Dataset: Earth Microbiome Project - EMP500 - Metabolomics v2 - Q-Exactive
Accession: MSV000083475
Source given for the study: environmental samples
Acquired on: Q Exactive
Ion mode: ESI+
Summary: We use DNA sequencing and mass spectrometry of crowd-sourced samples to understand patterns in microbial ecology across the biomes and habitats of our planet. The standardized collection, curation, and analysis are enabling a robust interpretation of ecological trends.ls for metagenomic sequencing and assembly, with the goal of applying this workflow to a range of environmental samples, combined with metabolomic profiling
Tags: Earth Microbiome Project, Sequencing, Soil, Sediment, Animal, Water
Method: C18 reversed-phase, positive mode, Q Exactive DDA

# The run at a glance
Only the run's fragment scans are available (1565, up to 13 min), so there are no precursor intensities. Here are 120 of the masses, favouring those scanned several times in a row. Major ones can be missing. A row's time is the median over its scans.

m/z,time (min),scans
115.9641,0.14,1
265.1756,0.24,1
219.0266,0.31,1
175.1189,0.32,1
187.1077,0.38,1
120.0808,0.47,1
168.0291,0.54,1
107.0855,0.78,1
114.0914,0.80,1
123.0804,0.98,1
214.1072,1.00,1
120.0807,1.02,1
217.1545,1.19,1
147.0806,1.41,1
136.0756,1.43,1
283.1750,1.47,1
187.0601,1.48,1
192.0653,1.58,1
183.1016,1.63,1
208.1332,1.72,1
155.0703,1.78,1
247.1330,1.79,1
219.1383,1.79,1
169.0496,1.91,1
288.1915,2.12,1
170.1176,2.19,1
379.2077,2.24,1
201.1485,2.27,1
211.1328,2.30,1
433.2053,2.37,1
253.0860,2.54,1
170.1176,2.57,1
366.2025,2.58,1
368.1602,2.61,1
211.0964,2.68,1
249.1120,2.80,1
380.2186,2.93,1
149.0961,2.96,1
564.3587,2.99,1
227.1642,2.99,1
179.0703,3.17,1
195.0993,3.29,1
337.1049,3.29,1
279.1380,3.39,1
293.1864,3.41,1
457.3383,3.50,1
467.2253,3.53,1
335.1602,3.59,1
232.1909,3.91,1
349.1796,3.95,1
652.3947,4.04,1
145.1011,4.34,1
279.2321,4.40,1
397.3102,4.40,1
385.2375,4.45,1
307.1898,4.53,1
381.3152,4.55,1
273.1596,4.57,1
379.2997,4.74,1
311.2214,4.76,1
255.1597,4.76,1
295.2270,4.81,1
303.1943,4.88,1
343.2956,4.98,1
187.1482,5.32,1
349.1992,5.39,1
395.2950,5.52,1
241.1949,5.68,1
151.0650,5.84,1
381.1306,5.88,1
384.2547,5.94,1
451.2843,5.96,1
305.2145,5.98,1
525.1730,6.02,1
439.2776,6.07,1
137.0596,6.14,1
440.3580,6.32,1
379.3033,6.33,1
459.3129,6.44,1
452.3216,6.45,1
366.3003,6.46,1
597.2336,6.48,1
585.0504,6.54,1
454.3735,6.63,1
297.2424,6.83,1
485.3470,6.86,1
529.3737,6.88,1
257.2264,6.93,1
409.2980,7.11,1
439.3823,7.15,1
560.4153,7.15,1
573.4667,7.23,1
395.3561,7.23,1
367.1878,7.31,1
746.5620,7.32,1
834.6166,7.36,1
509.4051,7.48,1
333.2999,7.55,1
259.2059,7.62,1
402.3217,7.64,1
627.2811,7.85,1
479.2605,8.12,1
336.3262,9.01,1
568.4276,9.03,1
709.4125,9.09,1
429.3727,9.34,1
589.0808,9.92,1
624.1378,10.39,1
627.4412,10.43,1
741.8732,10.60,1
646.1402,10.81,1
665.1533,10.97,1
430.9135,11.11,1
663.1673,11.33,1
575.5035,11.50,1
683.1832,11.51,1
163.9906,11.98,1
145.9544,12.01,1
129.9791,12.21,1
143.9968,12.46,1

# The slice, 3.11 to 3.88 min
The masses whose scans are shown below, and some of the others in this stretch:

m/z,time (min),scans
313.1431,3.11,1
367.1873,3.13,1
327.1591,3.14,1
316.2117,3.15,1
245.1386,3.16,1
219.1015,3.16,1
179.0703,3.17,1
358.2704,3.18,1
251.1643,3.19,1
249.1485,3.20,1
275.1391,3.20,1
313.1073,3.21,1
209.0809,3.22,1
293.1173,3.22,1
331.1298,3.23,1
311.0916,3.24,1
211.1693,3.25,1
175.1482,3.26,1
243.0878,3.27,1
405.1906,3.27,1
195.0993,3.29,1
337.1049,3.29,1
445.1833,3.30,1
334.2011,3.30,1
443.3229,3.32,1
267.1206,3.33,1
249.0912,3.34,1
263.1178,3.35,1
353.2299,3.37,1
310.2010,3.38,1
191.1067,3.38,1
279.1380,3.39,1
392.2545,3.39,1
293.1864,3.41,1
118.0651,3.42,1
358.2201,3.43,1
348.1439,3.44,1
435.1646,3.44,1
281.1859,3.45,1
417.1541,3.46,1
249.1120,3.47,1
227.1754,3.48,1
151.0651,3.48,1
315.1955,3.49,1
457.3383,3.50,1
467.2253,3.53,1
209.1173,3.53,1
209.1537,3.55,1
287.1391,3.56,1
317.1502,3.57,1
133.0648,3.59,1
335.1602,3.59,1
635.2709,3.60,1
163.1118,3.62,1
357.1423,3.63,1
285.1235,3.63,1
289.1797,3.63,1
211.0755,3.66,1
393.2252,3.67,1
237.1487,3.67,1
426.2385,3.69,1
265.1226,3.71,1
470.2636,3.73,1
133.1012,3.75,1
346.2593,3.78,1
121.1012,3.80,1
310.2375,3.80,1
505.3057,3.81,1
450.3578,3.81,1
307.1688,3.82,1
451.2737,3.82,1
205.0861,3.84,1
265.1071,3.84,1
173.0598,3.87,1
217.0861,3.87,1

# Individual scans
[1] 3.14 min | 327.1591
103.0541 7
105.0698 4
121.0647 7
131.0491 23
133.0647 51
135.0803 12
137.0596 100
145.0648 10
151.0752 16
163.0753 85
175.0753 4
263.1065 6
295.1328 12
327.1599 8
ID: Ion formula C20H23O4+; adduct and structure open.
Fragment ions:
103.0541 C8H7+
105.0698 C8H9+
121.0647 C8H9O+
131.0491 C9H7O+
133.0647 C9H9O+
135.0803 C9H11O+
137.0596 C8H9O2+
145.0648 C10H9O+
151.0752 C9H11O2+
163.0753 C10H11O2+
263.1065 C18H15O2+
295.1328 C19H19O3+
327.1599 C20H23O4+ (precursor)

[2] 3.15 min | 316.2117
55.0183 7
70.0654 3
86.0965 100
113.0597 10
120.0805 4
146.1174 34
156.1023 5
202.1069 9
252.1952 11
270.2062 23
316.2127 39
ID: C16H30NO5+; most likely C16H29NO5 as [M+H]+. No structure assigned.
Fragment ions:
55.0183 C3H3O+
86.0965 C5H12N+
113.0597 C6H9O2+
146.1174 C7H16NO2+
156.1023 C8H14NO2+
202.1069 C9H16NO4+
252.1952 C15H26NO2+
270.2062 C15H28NO3+
316.2127 C16H30NO5+ (precursor)
Candidates for C16H29NO5 [M+H]+, with the chance of each:
CC(C)CC(NC(=O)CCCCCCCCC(=O)O)C(=O)O (in silico) 9%
CCC(C)C(NC(=O)CCCCCCCCC(=O)O)C(=O)O (in silico) 5%
CCCCCCCC(=O)N(C(=O)CO)C(C(=O)O)C(C)CC (in silico) 3%
none of these 83%

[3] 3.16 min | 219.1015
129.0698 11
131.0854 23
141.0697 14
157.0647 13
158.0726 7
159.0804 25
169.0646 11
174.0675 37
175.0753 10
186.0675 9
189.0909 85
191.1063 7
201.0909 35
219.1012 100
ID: Ion formula C13H15O3+; adduct and structure open.
Fragment ions:
129.0698 C10H9+
131.0854 C10H11+
141.0697 C11H9+
157.0647 C11H9O+
159.0804 C11H11O+
169.0646 C12H9O+
174.0675 C11H10O2+•
175.0753 C11H11O2+
186.0675 C12H10O2+•
189.0909 C12H13O2+
191.1063 C12H15O2+
201.0909 C13H13O2+
219.1012 C13H15O3+ (precursor)

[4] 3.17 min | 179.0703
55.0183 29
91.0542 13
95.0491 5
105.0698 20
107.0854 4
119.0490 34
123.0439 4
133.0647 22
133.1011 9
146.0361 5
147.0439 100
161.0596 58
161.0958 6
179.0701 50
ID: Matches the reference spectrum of Coniferyl aldehyde. Formula C10H10O3, ion [M+H]+, structure O=CC=Cc1ccc(O)c(OC)c1.
Fragment ions:
55.0183 C3H3O+
91.0542 C7H7+ benzyl/tropylium
95.0491 C6H7O+
105.0698 C8H9+
119.0490 C8H7O+
123.0439 C7H7O2+ (*c1ccc(O)c(OC)c1)
133.0647 C9H9O+
147.0439 C9H7O2+ coumaroyl acylium
161.0596 C10H9O2+
179.0701 C10H11O3+ (precursor)

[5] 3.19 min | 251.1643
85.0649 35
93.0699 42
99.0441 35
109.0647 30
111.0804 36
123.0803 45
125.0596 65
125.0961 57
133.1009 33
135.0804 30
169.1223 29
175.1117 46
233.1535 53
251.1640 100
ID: C15H23O3+; most likely C15H22O3 as [M+H]+. No structure assigned.
Fragment ions:
85.0649 C5H9O+
93.0699 C7H9+
99.0441 C5H7O2+
109.0647 C7H9O+
111.0804 C7H11O+
123.0803 C8H11O+
125.0596 C7H9O2+
125.0961 C8H13O+
133.1009 C10H13+
135.0804 C9H11O+
169.1223 C10H17O2+
175.1117 C12H15O+
233.1535 C15H21O2+
251.1640 C15H23O3+ (precursor)

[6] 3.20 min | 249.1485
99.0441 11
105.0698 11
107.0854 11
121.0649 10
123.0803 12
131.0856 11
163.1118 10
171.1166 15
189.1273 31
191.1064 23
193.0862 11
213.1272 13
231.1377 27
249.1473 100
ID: The ion is best explained as C15H21O3+.
Fragment ions:
99.0441 C5H7O2+
105.0698 C8H9+
107.0854 C8H11+
121.0649 C8H9O+
123.0803 C8H11O+
131.0856 C10H11+
163.1118 C11H15O+
171.1166 C13H15+
189.1273 C13H17O+
191.1064 C12H15O2+
193.0862 C11H13O3+
213.1272 C15H17O+
231.1377 C15H19O2+
249.1473 C15H21O3+ (precursor)

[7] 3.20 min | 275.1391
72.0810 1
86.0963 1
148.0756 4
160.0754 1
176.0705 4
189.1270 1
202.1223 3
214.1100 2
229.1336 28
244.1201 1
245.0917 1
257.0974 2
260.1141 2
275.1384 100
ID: C15H19N2O3+; most likely C15H18N2O3 as [M+H]+. No structure assigned.
Fragment ions:
148.0756 C9H10NO+
160.0754 C10H10NO+
176.0705 C10H10NO2+
202.1223 C13H16NO+
229.1336 C14H17N2O+
245.0917 C13H13N2O3+
275.1384 C15H19N2O3+ (precursor)
Candidates for C15H18N2O3 [M+H]+, with the chance of each:
COc1ccc(C=C2NC(=O)C(C(C)C)NC2=O)cc1 9%
Cc1c(CO)c2c(n1C)C(=O)C=C(N1CC1(C)C)C2=O 4%
none of these 87%

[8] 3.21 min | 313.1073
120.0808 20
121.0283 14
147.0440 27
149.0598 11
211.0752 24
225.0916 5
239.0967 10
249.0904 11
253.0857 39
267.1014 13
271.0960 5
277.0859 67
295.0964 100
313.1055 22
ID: Precursor ion composition C18H17O5+; no structure assigned.
Fragment ions:
121.0283 C7H5O2+
147.0440 C9H7O2+
149.0598 C9H9O2+
211.0752 C14H11O2+
225.0916 C15H13O2+
249.0904 C17H13O2+
253.0857 C16H13O3+
267.1014 C17H15O3+
271.0960 C16H15O4+
277.0859 C18H13O3+
295.0964 C18H15O4+
313.1055 C18H17O5+ (precursor)

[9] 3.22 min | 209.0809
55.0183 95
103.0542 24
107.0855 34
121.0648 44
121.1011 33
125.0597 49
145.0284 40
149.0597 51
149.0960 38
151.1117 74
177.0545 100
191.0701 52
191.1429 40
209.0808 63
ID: [M+H]+ of C11H12O4: Sinapaldehyde, COc1cc(C=CC=O)cc(OC)c1O, or an isomer much like it.
Fragment ions:
55.0183 C3H3O+
103.0542 C8H7+
107.0855 C8H11+
121.0648 C8H9O+
121.1011 C9H13+
125.0597 C7H9O2+
145.0284 C9H5O2+
149.0597 C9H9O2+
177.0545 C10H9O3+
191.0701 C11H11O3+
209.0808 C11H13O4+ (precursor)
Candidates for C11H12O4 [M+H]+, with the chance of each:
Sinapaldehyde, COc1cc(C=CC=O)cc(OC)c1O 37%
none of these 63%

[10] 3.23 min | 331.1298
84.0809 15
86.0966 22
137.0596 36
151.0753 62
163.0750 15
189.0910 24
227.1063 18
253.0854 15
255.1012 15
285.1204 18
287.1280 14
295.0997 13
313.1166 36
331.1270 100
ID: Ion formula probably C17H19N2O5+. This scan alone may not settle the call.
Fragment ions:
84.0809 C5H10N+
86.0966 C5H12N+
137.0596 C8H9O2+
151.0753 C9H11O2+
163.0750 C10H11O2+
189.0910 C12H13O2+
227.1063 C15H15O2+
253.0854 C16H13O3+
255.1012 C16H15O3+
331.1270 C17H19N2O5+ (precursor)

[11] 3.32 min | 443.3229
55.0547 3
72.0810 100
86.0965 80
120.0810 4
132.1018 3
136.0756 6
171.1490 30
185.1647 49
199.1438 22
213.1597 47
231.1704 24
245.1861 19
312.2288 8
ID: C22H43N4O5+; most likely C22H42N4O5 as [M+H]+. No structure assigned.
Fragment ions:
72.0810 C4H10N+
86.0965 C5H12N+
136.0756 C8H10NO+
171.1490 C9H19N2O+
185.1647 C10H21N2O+
199.1438 C10H19N2O2+
213.1597 C11H21N2O2+
231.1704 C11H23N2O3+
245.1861 C12H25N2O3+
312.2288 C16H30N3O3+

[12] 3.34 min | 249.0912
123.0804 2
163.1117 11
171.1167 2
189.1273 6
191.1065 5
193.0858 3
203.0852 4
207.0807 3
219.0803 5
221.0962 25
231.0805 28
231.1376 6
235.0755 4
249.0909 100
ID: Ion formula C17H13O2+; adduct and structure open.
Fragment ions:
203.0852 C16H11+
207.0807 C15H11O+
219.0803 C16H11O+
221.0962 C16H13O+
231.0805 C17H11O+
235.0755 C16H11O2+
249.0909 C17H13O2+ (precursor)

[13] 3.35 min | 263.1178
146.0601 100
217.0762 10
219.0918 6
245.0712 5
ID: Ion formula C17H15N2O+; adduct and structure open.
Fragment ions:
146.0601 C9H8NO+
217.0762 C15H9N2+
219.0918 C15H11N2+

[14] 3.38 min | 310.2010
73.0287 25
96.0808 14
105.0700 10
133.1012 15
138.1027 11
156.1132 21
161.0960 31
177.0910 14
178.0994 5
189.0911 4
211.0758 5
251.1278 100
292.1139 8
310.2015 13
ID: C17H28NO4+; most likely C17H28NO4 as [M]+. No structure assigned.
Fragment ions:
73.0287 C3H5O2+
96.0808 C6H10N+
105.0700 C8H9+
133.1012 C10H13+
161.0960 C11H13O+
177.0910 C11H13O2+
251.1278 C14H19O4+
310.2015 C17H28NO4+ (precursor)

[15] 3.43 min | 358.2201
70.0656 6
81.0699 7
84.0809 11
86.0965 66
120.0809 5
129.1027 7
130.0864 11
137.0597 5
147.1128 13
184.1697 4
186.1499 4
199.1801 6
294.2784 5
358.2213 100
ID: By mass alone: 147.1128 C6H15N2O2+, 137.0597 C8H9O2+, 130.0864 C6H12NO2+, 129.1027 C6H13N2O+, 120.0809 C8H10N+, 86.0965 C5H12N+, 84.0809 C5H10N+, 81.0699 C6H9+. No confident formula. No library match.

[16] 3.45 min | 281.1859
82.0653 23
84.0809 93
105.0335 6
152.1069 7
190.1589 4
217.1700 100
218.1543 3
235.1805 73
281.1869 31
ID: Ion formula probably C15H25N2O3+.
Fragment ions:
82.0653 C5H8N+
84.0809 C5H10N+
105.0335 C7H5O+
152.1069 C9H14NO+
217.1700 C14H21N2+
235.1805 C14H23N2O+
281.1869 C15H25N2O3+ (precursor)

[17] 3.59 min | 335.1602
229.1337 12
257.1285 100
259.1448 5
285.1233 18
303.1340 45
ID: C17H23N2O5+; most likely C17H22N2O5 as [M+H]+. No structure assigned.
Fragment ions:
229.1337 C14H17N2O+
257.1285 C15H17N2O2+
259.1448 C15H19N2O2+
285.1233 C16H17N2O3+
303.1340 C16H19N2O4+

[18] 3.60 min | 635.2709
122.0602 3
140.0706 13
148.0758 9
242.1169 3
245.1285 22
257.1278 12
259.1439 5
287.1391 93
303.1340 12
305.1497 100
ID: Ion formula probably C33H39N4O9+.
Fragment ions:
140.0706 C7H10NO2+
148.0758 C9H10NO+
245.1285 C14H17N2O2+
257.1278 C15H17N2O2+
259.1439 C15H19N2O2+
287.1391 C16H19N2O3+
303.1340 C16H19N2O4+
305.1497 C16H21N2O4+

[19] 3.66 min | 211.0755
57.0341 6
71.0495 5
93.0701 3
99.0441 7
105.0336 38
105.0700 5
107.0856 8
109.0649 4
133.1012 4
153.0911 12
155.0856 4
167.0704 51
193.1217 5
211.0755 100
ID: C14H11O2+; most likely C14H10O2 as [M+H]+. No structure assigned.

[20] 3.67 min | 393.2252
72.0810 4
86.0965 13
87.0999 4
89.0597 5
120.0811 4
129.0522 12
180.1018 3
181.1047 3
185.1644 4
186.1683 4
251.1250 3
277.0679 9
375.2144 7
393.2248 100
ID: Losses from the precursor: H2O to 375.2144. By mass alone: 120.0811 C8H10N+, 89.0597 C4H9O2+, 86.0965 C5H12N+, 72.0810 C4H10N+. No confident formula. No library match.

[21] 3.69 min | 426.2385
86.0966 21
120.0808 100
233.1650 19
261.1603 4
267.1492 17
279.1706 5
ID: C24H32N3O4+; most likely C24H31N3O4 as [M+H]+. No structure assigned.
Fragment ions:
86.0966 C5H12N+
120.0808 C8H10N+
233.1650 C14H21N2O+
261.1603 C15H21N2O2+
267.1492 C17H19N2O+
279.1706 C15H23N2O3+
Candidates for C24H31N3O4 [M+H]+, with the chance of each:
Phe-Leu-Phe, CC(C)CC(NC(=O)C(N)Cc1ccccc1)C(=O)NC(Cc1ccccc1)C(=O)O 25%
Leu-Phe-Phe, CC(C)CC(N)C(=O)NC(Cc1ccccc1)C(=O)NC(Cc1ccccc1)C(=O)O 14%
Phe-Phe-Leu, CC(C)CC(NC(=O)C(Cc1ccccc1)NC(=O)C(N)Cc1ccccc1)C(=O)O 4%
Phe-Ile-Phe, CCC(C)C(NC(=O)C(N)Cc1ccccc1)C(=O)NC(Cc1ccccc1)C(=O)O 3%
none of these 54%

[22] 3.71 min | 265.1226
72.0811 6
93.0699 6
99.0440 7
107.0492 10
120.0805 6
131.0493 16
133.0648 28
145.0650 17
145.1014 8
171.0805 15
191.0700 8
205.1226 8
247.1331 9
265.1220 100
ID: Possibly a dimer of the ion at 133.0648. By mass alone: 145.1014 C11H13+, 120.0805 C8H10N+, 107.0492 C7H7O+, 99.0440 C5H7O2+, 93.0699 C7H9+, 72.0811 C4H10N+. No confident formula. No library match.

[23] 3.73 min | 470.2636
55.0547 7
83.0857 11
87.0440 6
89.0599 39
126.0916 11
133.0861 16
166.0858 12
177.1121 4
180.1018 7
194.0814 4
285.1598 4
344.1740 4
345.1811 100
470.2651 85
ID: Ion formula probably C26H36N3O5+. May be an in-source fragment.
Fragment ions:
55.0547 C4H7+
83.0857 C6H11+
87.0440 C4H7O2+
126.0916 C7H12NO+
166.0858 C9H12NO2+
180.1018 C10H14NO2+
345.1811 C19H25N2O4+
470.2651 C26H36N3O5+ (precursor)

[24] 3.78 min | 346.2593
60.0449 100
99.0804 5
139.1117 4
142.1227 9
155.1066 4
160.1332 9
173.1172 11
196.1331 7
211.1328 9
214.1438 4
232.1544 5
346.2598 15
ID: Ion formula probably C18H36NO5+. This scan alone may not settle the call.
Fragment ions:
60.0449 C2H6NO+
99.0804 C6H11O+
139.1117 C9H15O+
142.1227 C8H16NO+
160.1332 C8H18NO2+
173.1172 C9H17O3+
214.1438 C11H20NO3+
232.1544 C11H22NO4+
346.2598 C18H36NO5+ (precursor)

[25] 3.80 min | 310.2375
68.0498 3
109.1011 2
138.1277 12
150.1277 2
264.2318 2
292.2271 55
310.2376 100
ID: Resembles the [M+H]+ spectrum of FA 18:3;O2 (m/z 311.2217); the precursor differs by +HN -O. (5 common, 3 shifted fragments) So [M+H]+ of C18H31NO3. The scaffold is a hypothesis.
Fragment ions:
109.1011 C8H13+
150.1277 C10H16N+
264.2318 C17H30NO+
292.2271 C18H30NO2+
310.2376 C18H32NO3+ (precursor)

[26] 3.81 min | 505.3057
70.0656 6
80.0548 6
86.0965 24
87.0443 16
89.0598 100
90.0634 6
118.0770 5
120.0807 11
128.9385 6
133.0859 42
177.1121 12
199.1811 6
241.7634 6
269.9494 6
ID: By mass alone: 133.0859 C6H13O3+, 120.0807 C8H10N+, 89.0598 C4H9O2+, 87.0443 C4H7O2+, 86.0965 C5H12N+, 70.0656 C4H8N+. No confident formula. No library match.

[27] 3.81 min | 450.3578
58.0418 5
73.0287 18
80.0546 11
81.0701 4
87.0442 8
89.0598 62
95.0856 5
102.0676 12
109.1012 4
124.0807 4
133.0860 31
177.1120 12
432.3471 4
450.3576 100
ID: Ion formula probably C27H48NO4+.
Fragment ions:
73.0287 C3H5O2+
81.0701 C6H9+
87.0442 C4H7O2+
95.0856 C7H11+
109.1012 C8H13+
432.3471 C27H46NO3+
450.3576 C27H48NO4+ (precursor)
Candidates for C27H44O4 [M+NH4]+, with the chance of each:
Calcitetrol, C=C1C(=CC=C2CCCC3(C)C2CCC3C(C)CCC(O)C(C)(C)O)CC(O)CC1O 25%
1alpha,23S,25-trihydroxycholecalciferol, C=C1C(=CC=C2CCCC3(C)C2CCC3C(C)CC(O)CC(C)(C)O)CC(O)CC1O 14%
23,25,26-trihydroxycalciol, C=C1CCC(O)CC1=CC=C1CCCC2(C)C1CCC2C(C)CC(O)CC(C)(O)CO 3%
none of these 58%

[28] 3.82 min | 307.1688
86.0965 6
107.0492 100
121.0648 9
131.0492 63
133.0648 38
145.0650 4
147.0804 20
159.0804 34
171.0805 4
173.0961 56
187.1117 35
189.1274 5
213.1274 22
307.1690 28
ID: Ion formula C21H23O2+; adduct and structure open.
Fragment ions:
107.0492 C7H7O+
121.0648 C8H9O+
131.0492 C9H7O+
133.0648 C9H9O+
147.0804 C10H11O+
159.0804 C11H11O+
173.0961 C12H13O+
187.1117 C13H15O+
189.1274 C13H17O+
213.1274 C15H17O+
307.1690 C21H23O2+ (precursor)

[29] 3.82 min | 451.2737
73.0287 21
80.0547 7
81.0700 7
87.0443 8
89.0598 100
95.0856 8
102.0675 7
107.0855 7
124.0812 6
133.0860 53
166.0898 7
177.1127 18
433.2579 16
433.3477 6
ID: By mass alone: 133.0860 C6H13O3+, 107.0855 C8H11+, 95.0856 C7H11+, 89.0598 C4H9O2+, 87.0443 C4H7O2+, 81.0700 C6H9+, 73.0287 C3H5O2+. No confident formula. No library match.

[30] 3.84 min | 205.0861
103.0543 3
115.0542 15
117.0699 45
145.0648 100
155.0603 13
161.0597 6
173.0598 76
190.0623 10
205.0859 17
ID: Level 3: related to the [M+H-H2O]+ ion of Sinapyl alcohol, COc1cc(C=CCO)cc(OC)c1O, with +C (+12.0000 Da). (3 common, 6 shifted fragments) Ion formula C12H13O3+.
Fragment ions:
103.0543 C8H7+
115.0542 C9H7+
117.0699 C9H9+
145.0648 C10H9O+
161.0597 C10H9O2+
173.0598 C11H9O2+
205.0859 C12H13O3+ (precursor)

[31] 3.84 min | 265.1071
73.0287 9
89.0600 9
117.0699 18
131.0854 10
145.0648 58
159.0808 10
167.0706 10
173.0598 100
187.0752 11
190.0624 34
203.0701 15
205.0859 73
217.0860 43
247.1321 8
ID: Ion formula C14H17O5+; adduct and structure open.
Fragment ions:
73.0287 C3H5O2+
89.0600 C4H9O2+
117.0699 C9H9+
131.0854 C10H11+
145.0648 C10H9O+
159.0808 C11H11O+
167.0706 C9H11O3+
173.0598 C11H9O2+
187.0752 C12H11O2+
190.0624 C11H10O3+•
203.0701 C12H11O3+
205.0859 C12H13O3+
217.0860 C13H13O3+

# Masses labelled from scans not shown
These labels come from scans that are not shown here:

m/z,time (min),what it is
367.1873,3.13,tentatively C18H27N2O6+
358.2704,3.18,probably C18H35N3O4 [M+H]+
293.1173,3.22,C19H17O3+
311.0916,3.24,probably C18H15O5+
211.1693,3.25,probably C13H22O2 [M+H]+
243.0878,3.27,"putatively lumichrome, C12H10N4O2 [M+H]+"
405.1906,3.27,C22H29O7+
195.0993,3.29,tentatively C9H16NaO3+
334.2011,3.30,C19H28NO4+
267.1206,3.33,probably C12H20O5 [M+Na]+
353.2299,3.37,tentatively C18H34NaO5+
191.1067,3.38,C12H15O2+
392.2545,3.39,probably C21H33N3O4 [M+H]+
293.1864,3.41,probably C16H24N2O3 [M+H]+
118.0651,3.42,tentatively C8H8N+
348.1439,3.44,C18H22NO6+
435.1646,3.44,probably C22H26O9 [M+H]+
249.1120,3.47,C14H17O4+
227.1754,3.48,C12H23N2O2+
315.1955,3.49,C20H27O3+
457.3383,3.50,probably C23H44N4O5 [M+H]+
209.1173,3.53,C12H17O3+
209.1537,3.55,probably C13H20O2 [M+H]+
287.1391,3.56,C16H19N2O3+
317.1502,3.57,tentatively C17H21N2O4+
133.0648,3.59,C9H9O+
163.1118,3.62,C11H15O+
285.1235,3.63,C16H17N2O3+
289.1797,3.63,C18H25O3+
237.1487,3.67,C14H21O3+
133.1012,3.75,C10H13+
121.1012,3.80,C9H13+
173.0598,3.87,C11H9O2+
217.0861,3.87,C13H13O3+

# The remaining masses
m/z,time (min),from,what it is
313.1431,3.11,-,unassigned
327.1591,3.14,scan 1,C20H23O4+
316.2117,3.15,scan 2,probably C16H29NO5 [M+H]+
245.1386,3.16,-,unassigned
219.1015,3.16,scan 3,C13H15O3+
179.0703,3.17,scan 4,"putatively Coniferyl aldehyde, C10H10O3 [M+H]+"
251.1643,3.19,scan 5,probably C15H22O3 [M+H]+
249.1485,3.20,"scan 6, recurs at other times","C15H21O3+ (perhaps background, or a peak's tail)"
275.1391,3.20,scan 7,probably C15H18N2O3 [M+H]+
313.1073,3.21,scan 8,C18H17O5+
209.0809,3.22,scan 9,"Sinapaldehyde or an isomer, C11H12O4 [M+H]+"
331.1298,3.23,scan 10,tentatively C17H19N2O5+
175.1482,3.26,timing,probably [M+H-2H2O]+ of the molecule that gives 211.1693 (C13H22O2)
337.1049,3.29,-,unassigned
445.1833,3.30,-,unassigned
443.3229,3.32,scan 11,probably C22H42N4O5 [M+H]+
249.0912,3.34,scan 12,C17H13O2+
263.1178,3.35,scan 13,C17H15N2O+
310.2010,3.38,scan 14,probably C17H28NO4 [M]+
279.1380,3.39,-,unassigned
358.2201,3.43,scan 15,unassigned
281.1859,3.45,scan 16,tentatively C15H25N2O3+
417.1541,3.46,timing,probably [M+H-H2O]+ of the molecule that gives 435.1646 (C22H26O9)
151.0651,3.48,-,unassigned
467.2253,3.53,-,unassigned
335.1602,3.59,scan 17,probably C17H22N2O5 [M+H]+
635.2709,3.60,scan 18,tentatively C33H39N4O9+
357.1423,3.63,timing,probably [M+Na]+ of the molecule that gives 335.1602 (C17H22N2O5)
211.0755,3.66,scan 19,probably C14H10O2 [M+H]+
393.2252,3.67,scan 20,unassigned
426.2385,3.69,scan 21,probably C24H31N3O4 [M+H]+
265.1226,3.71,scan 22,unassigned
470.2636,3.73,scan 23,tentatively C26H36N3O5+
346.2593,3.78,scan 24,tentatively C18H36NO5+
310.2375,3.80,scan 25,probably C18H31NO3 [M+H]+
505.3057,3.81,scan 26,unassigned
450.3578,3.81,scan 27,tentatively C27H48NO4+
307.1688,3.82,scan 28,C21H23O2+
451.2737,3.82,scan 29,unassigned
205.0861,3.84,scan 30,C12H13O3+
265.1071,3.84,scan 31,C14H17O5+

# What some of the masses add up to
- At 3.25 min, 2 masses probably come from one molecule, C13H22O2: 211.1693 [M+H]+ and 175.1482 [M+H-2H2O]+.
- At 3.44 min, 2 masses probably come from one molecule, C22H26O9: 435.1646 [M+H]+ and 417.1541 [M+H-H2O]+.
- At 3.59 min, 2 masses probably come from one molecule, C17H22N2O5: 335.1602 [M+H]+ and 357.1423 [M+Na]+.